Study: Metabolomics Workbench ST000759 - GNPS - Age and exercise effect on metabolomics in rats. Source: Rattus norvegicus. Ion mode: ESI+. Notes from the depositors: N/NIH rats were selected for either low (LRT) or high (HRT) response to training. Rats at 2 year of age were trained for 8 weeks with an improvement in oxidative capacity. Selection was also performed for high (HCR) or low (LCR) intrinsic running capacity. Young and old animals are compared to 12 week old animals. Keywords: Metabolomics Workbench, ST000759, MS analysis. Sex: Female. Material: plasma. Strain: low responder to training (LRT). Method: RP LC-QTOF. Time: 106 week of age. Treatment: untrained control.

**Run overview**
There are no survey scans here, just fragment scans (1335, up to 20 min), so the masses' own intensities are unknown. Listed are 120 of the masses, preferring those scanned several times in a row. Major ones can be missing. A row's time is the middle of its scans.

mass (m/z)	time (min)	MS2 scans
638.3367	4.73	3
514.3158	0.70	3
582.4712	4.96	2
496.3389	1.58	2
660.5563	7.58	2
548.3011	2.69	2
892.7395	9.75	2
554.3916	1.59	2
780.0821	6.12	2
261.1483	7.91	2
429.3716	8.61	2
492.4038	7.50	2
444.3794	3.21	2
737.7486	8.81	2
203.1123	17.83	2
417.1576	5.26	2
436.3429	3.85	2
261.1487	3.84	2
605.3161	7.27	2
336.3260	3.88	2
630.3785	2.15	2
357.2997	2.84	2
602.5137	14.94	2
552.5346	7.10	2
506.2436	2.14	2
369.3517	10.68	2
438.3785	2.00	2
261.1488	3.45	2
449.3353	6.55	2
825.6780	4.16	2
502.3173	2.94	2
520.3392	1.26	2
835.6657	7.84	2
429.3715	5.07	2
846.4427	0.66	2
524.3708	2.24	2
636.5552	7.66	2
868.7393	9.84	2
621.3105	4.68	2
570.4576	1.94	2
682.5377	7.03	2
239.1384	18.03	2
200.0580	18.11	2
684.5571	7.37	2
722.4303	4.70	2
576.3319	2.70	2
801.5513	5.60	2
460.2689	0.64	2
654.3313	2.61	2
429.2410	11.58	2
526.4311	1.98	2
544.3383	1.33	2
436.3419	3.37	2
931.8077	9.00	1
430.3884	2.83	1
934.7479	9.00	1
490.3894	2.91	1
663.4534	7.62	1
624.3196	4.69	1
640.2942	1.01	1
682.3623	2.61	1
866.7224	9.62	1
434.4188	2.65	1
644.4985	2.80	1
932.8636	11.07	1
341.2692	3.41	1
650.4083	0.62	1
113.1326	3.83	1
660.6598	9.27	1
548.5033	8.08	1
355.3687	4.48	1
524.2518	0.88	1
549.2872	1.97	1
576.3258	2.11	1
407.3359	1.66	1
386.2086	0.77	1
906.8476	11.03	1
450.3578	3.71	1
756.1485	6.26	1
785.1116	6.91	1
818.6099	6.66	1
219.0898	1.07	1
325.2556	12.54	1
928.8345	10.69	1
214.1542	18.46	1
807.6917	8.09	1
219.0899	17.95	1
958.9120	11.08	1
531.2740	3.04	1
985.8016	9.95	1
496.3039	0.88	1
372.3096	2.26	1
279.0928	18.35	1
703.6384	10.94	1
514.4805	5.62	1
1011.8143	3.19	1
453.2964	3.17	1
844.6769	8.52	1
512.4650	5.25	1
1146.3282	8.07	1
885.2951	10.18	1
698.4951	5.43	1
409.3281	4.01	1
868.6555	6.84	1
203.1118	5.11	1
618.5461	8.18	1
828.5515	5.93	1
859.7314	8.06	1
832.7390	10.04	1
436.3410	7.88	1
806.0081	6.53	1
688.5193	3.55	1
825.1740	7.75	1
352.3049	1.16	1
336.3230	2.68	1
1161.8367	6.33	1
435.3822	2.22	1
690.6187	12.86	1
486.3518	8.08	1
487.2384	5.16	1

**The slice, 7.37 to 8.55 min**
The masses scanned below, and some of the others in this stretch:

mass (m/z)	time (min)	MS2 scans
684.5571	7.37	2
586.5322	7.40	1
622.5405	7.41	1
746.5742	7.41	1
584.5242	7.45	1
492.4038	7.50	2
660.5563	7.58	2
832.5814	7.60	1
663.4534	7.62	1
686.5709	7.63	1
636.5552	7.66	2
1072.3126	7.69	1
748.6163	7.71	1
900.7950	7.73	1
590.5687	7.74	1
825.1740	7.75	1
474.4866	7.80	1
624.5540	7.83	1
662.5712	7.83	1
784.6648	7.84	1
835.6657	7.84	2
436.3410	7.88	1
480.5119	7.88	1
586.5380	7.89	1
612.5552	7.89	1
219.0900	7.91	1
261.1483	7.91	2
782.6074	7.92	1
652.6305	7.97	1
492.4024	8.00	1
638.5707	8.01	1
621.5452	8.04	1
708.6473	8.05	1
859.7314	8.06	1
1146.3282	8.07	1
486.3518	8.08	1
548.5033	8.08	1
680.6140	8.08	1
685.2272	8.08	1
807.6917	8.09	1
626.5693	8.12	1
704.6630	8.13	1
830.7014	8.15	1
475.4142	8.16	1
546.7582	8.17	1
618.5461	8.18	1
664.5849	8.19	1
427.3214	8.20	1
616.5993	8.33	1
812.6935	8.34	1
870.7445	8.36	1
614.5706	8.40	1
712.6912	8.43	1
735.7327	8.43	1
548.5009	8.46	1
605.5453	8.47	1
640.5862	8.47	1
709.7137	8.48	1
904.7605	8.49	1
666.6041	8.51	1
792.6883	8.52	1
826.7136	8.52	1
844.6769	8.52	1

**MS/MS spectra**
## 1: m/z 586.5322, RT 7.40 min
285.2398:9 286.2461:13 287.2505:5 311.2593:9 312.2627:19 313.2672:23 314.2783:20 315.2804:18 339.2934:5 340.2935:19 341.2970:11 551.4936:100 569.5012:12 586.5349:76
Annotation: Ion formula probably C35H70NO5+. What was isolated is the M+2 isotope of that ion.

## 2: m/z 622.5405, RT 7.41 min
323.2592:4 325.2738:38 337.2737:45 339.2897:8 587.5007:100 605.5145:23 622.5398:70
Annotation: [M+NH4]+ of DG 17:1_18:2, C38H68O5 (rule-based lipid annotation).
Fragment ions:
  m/z 622.5398 C38H72NO5+ (precursor)
  m/z 605.5145 C38H69O5+ loss of NH3
  m/z 339.2897 C21H39O3+
  m/z 337.2737 C21H37O3+
  m/z 325.2738 C20H37O3+
  m/z 323.2592 C20H35O3+

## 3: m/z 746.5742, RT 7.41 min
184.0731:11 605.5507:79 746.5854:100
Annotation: Composition C41H81NO8P+; not identified further. Likely class: Glycerophospholipids. A better scan would help confirm this.
Fragment ions:
  m/z 605.5507 C39H73O4+ loss of C2H8NO4P
  m/z 184.0731 C5H15NO4P+

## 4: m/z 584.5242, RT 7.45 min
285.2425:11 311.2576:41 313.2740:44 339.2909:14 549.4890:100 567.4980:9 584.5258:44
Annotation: [M+NH4]+ of DG 16:0_16:1, C35H66O5 (rule-based lipid annotation).
Fragment ions:
  m/z 584.5258 C35H70NO5+ (precursor)
  m/z 567.4980 C35H67O5+ loss of NH3
  m/z 549.4890 C35H65O4+ loss of H2O + NH3
  m/z 339.2909 C21H39O3+
  m/z 313.2740 C19H37O3+
  m/z 311.2576 C19H35O3+
  m/z 285.2425 C17H33O3+

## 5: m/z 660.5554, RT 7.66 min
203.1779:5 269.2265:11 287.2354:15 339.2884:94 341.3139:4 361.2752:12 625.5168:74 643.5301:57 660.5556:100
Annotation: C41H74NO5+; most likely C41H70O5 as [M+NH4]+. No structure assigned. Likely class: Glycerolipids.
Fragment ions:
  m/z 660.5556 C41H74NO5+ (precursor)
  m/z 643.5301 C41H71O5+ loss of NH3
  m/z 361.2752 C23H37O3+
  m/z 339.2884 C21H39O3+
  m/z 269.2265 C20H29+

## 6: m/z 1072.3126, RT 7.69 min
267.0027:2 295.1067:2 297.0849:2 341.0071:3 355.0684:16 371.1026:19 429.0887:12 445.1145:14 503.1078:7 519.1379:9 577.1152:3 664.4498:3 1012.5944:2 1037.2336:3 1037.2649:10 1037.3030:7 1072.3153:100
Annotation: Likely siloxane background ion.

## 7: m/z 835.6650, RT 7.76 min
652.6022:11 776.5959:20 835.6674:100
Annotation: [M+Na]+ of SM 42:2;O2, C47H93N2O6P.
Fragment ions:
  m/z 835.6674 C47H93N2NaO6P+ (precursor)
  m/z 776.5959 C44H84NNaO6P+ loss of C3H9N

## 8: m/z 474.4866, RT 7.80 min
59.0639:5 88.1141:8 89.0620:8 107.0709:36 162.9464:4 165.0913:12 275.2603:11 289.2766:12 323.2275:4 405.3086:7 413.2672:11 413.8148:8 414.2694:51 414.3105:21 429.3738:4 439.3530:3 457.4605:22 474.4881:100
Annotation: Ion formula probably C29H64NO3+.

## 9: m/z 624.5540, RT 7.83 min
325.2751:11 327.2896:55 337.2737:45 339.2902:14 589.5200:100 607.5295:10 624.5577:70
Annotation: DG 17:0_18:2, C38H70O5, [M+NH4]+; diacylglycerol by its class-specific fragments. Double-bond positions are not determined.
Fragment ions:
  m/z 624.5577 C38H74NO5+ (precursor)
  m/z 607.5295 C38H71O5+ loss of NH3
  m/z 589.5200 C38H69O4+ loss of H2O + NH3
  m/z 339.2902 C21H39O3+
  m/z 337.2737 C21H37O3+
  m/z 327.2896 C20H39O3+
  m/z 325.2751 C20H37O3+

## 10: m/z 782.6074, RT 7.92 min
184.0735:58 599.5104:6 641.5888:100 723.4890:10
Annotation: Level 4: C45H85NO7P+.
Fragment ions:
  m/z 641.5888 C43H77O3+ loss of C2H8NO4P
  m/z 184.0735 C5H15NO4P+

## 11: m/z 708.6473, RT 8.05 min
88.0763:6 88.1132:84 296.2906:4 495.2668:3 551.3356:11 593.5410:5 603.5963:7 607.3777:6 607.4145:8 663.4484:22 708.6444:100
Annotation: Low-mass fragments fit 88.1132 C5H14N+, 88.0763 C4H10NO+. Formula candidates: C44H86NO5+ 0.21.

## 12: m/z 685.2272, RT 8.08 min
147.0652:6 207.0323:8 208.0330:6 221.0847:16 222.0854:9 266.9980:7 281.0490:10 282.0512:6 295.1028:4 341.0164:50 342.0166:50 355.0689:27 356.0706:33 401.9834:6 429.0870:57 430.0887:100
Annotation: Likely siloxane background ion.

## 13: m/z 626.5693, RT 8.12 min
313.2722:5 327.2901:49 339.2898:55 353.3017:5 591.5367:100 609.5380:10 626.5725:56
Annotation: diacylglycerol; DG 17:0_18:1; C38H72O5; [M+NH4]+.
Fragment ions:
  m/z 626.5725 C38H76NO5+ (precursor)
  m/z 591.5367 C38H71O4+ loss of H2O + NH3
  m/z 339.2898 C21H39O3+
  m/z 327.2901 C20H39O3+

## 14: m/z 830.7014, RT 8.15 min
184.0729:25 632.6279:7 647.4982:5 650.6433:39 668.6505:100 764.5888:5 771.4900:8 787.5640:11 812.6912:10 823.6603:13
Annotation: C48H96NO9+; most likely C48H95NO9 as [M+H]+. No structure assigned. Likely class: Sphingolipids.
Fragment ions:
  m/z 668.6505 C46H84O2+•
  m/z 650.6433 C42H84NO3+ loss of C6H12O6

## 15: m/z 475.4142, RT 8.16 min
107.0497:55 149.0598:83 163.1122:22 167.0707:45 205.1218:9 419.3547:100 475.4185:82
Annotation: Composition C31H55O3+; not identified further. Likely class: Fatty Acyls.
Fragment ions:
  m/z 475.4185 C31H55O3+ (precursor)
  m/z 419.3547 C27H47O3+ loss of C4H8
  m/z 205.1218 C13H17O2+
  m/z 167.0707 C9H11O3+
  m/z 163.1122 C11H15O+
  m/z 149.0598 C9H9O2+
  m/z 107.0497 C7H7O+

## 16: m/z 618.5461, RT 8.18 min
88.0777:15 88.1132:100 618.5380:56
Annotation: Low-mass fragments fit 88.1132 C5H14N+. Formula candidates: C39H72NO4+ 0.33.

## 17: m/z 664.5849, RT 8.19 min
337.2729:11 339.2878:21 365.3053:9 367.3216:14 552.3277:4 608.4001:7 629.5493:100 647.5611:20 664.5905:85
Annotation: C41H78NO5+; most likely C41H74O5 as [M+NH4]+. No structure assigned. Likely class: Glycerolipids.
Fragment ions:
  m/z 664.5905 C41H78NO5+ (precursor)
  m/z 647.5611 C41H75O5+ loss of NH3
  m/z 629.5493 C41H73O4+ loss of H2O + NH3
  m/z 367.3216 C23H43O3+
  m/z 365.3053 C23H41O3+
  m/z 337.2729 C21H37O3+

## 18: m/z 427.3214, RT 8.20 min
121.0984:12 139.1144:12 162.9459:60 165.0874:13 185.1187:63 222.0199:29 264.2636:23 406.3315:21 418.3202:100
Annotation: Ion formula probably C28H43O3+. The call may need more than this one scan.

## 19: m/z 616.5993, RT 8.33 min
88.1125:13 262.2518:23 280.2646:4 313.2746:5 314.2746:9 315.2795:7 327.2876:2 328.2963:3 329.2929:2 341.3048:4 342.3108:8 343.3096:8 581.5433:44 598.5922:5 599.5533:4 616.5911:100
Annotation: Losses from the precursor: H2O to 598.5922. Low-mass fragments fit 88.1125 C5H14N+.

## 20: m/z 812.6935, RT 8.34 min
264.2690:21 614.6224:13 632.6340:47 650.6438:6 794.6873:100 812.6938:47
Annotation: Composition C48H94NO8+; not identified further. Likely class: Sphingolipids.
Fragment ions:
  m/z 812.6938 C48H94NO8+ (precursor)
  m/z 794.6873 C48H92NO7+ loss of H2O
  m/z 650.6438 C42H84NO3+ loss of C6H10O5
  m/z 632.6340 C42H82NO2+ loss of C6H12O6
  m/z 614.6224 C42H80NO+ loss of C6H14O7
  m/z 264.2690 C18H34N+

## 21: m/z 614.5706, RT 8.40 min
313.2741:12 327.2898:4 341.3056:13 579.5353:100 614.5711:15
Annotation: Ion formula probably C37H76NO5+.
Fragment ions:
  m/z 614.5711 C37H76NO5+ (precursor)
  m/z 579.5353 C37H71O4+ loss of H2O + NH3
  m/z 341.3056 C21H41O3+
  m/z 327.2898 C20H39O3+
  m/z 313.2741 C19H37O3+

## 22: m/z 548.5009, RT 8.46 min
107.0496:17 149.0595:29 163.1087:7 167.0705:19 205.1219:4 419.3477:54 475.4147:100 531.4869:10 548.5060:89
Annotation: [M+NH4]+ of C35H62O3; probably Irganox 1076, CCCCCCCCCCCCCCCCCCOC(=O)CCc1cc(C(C)(C)C)c(O)c(C(C)(C)C)c1 or a near isomer. Likely class: Fatty Acyls.
Ranked candidates for C35H62O3 [M+NH4]+:
  Irganox 1076, CCCCCCCCCCCCCCCCCCOC(=O)CCc1cc(C(C)(C)C)c(O)c(C(C)(C)C)c1 (0.43)
  octadecyl 3-(2,3-ditert-butyl-4-hydroxyphenyl)propanoate, CCCCCCCCCCCCCCCCCCOC(=O)CCc1ccc(O)c(C(C)(C)C)c1C(C)(C)C (0.03)
  none of these (0.54)
Fragment ions:
  m/z 548.5060 C35H66NO3+ (precursor)
  m/z 475.4147 C31H55O3+ loss of C4H11N
  m/z 205.1219 C13H17O2+
  m/z 167.0705 C9H11O3+
  m/z 149.0595 C9H9O2+
  m/z 107.0496 C7H7O+

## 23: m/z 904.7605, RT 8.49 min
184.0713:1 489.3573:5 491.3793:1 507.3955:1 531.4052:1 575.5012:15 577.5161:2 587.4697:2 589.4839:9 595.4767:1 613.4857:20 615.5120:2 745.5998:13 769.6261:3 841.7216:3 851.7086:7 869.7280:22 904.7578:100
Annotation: C55H102NO8+; most likely C55H98O8 as [M+NH4]+. No structure assigned. Likely class: Glycerolipids.
Fragment ions:
  m/z 904.7578 C55H102NO8+ (precursor)
  m/z 869.7280 C55H97O7+ loss of H2O + NH3
  m/z 841.7216 C53H95NO6+•
  m/z 745.5998 C46H81O7+ loss of C9H21NO
  m/z 589.4839 C37H65O5+
  m/z 587.4697 C37H63O5+
  m/z 531.4052 C33H55O5+
  m/z 489.3573 C30H49O5+

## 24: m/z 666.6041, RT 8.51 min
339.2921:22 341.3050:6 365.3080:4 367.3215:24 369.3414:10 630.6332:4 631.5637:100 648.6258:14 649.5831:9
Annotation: Ion formula probably C41H80NO5+. A better scan would help confirm this.

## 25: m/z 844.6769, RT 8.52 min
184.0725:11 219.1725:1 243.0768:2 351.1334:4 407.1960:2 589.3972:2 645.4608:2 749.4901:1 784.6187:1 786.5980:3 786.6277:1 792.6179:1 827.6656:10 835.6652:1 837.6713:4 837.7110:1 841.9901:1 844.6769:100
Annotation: phosphatidylcholine; PC 40:1; C48H94NO8P; [M+H]+. Sum composition; the individual chains are not resolved.

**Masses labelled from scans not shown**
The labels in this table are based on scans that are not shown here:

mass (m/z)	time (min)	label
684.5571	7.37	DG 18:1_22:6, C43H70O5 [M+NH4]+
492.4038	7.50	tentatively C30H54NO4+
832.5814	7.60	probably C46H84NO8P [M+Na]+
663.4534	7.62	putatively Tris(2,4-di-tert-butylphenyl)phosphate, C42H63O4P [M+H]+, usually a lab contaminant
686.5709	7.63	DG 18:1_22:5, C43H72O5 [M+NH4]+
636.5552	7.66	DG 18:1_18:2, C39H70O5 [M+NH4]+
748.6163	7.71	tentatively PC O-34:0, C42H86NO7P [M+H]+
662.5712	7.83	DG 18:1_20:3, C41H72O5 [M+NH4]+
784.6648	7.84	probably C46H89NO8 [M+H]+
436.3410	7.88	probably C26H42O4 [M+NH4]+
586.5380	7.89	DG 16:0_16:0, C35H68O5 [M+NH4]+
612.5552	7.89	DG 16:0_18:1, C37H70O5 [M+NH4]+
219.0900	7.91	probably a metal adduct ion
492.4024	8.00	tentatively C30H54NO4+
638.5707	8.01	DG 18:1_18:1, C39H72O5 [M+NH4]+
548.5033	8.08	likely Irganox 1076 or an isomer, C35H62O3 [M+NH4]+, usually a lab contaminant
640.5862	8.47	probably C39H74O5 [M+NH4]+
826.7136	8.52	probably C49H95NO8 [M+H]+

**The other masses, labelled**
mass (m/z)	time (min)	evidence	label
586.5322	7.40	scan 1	perhaps an isotope peak of C35H70NO5+
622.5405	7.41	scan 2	DG 17:1_18:2, C38H68O5 [M+NH4]+
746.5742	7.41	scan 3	probably C41H81NO8P+
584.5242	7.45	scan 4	DG 16:0_16:1, C35H66O5 [M+NH4]+
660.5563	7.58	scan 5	probably C41H70O5 [M+NH4]+
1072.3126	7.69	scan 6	probably a siloxane background ion
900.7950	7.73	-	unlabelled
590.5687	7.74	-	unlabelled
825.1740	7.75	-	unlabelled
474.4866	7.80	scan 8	tentatively C29H64NO3+
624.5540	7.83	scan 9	DG 17:0_18:2, C38H70O5 [M+NH4]+
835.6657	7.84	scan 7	SM 42:2;O2, C47H93N2O6P [M+Na]+
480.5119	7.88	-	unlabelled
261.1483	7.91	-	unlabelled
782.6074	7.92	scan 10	C45H85NO7P+
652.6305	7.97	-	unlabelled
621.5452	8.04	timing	probably [M+H]+ of the molecule that gives 638.5707 (DG 18:1_18:1)
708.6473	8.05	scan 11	unlabelled
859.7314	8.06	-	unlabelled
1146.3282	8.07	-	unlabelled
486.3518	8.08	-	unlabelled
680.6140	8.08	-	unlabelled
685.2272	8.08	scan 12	probably a siloxane background ion
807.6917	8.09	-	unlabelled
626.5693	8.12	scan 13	DG 17:0_18:1, C38H72O5 [M+NH4]+
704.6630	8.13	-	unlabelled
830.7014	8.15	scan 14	probably C48H95NO9 [M+H]+
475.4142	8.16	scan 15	C31H55O3+
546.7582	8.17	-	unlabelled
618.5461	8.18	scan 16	unlabelled
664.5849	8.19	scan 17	probably C41H74O5 [M+NH4]+
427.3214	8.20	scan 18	tentatively C28H43O3+
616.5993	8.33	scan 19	unlabelled
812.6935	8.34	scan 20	C48H94NO8+
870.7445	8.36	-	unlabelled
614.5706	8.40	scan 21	tentatively C37H76NO5+
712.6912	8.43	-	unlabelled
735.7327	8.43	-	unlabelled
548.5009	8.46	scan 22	likely Irganox 1076 or an isomer, C35H62O3 [M+NH4]+, usually a lab contaminant
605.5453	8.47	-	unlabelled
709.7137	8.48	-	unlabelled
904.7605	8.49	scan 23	probably C55H98O8 [M+NH4]+
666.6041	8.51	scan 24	tentatively C41H80NO5+
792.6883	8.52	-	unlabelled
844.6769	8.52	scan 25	PC 40:1, C48H94NO8P [M+H]+

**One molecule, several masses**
- At 8.01 min, 2 masses probably come from one molecule, DG 18:1_18:1 (C39H72O5): 638.5707 [M+NH4]+ and 621.5452 [M+H]+.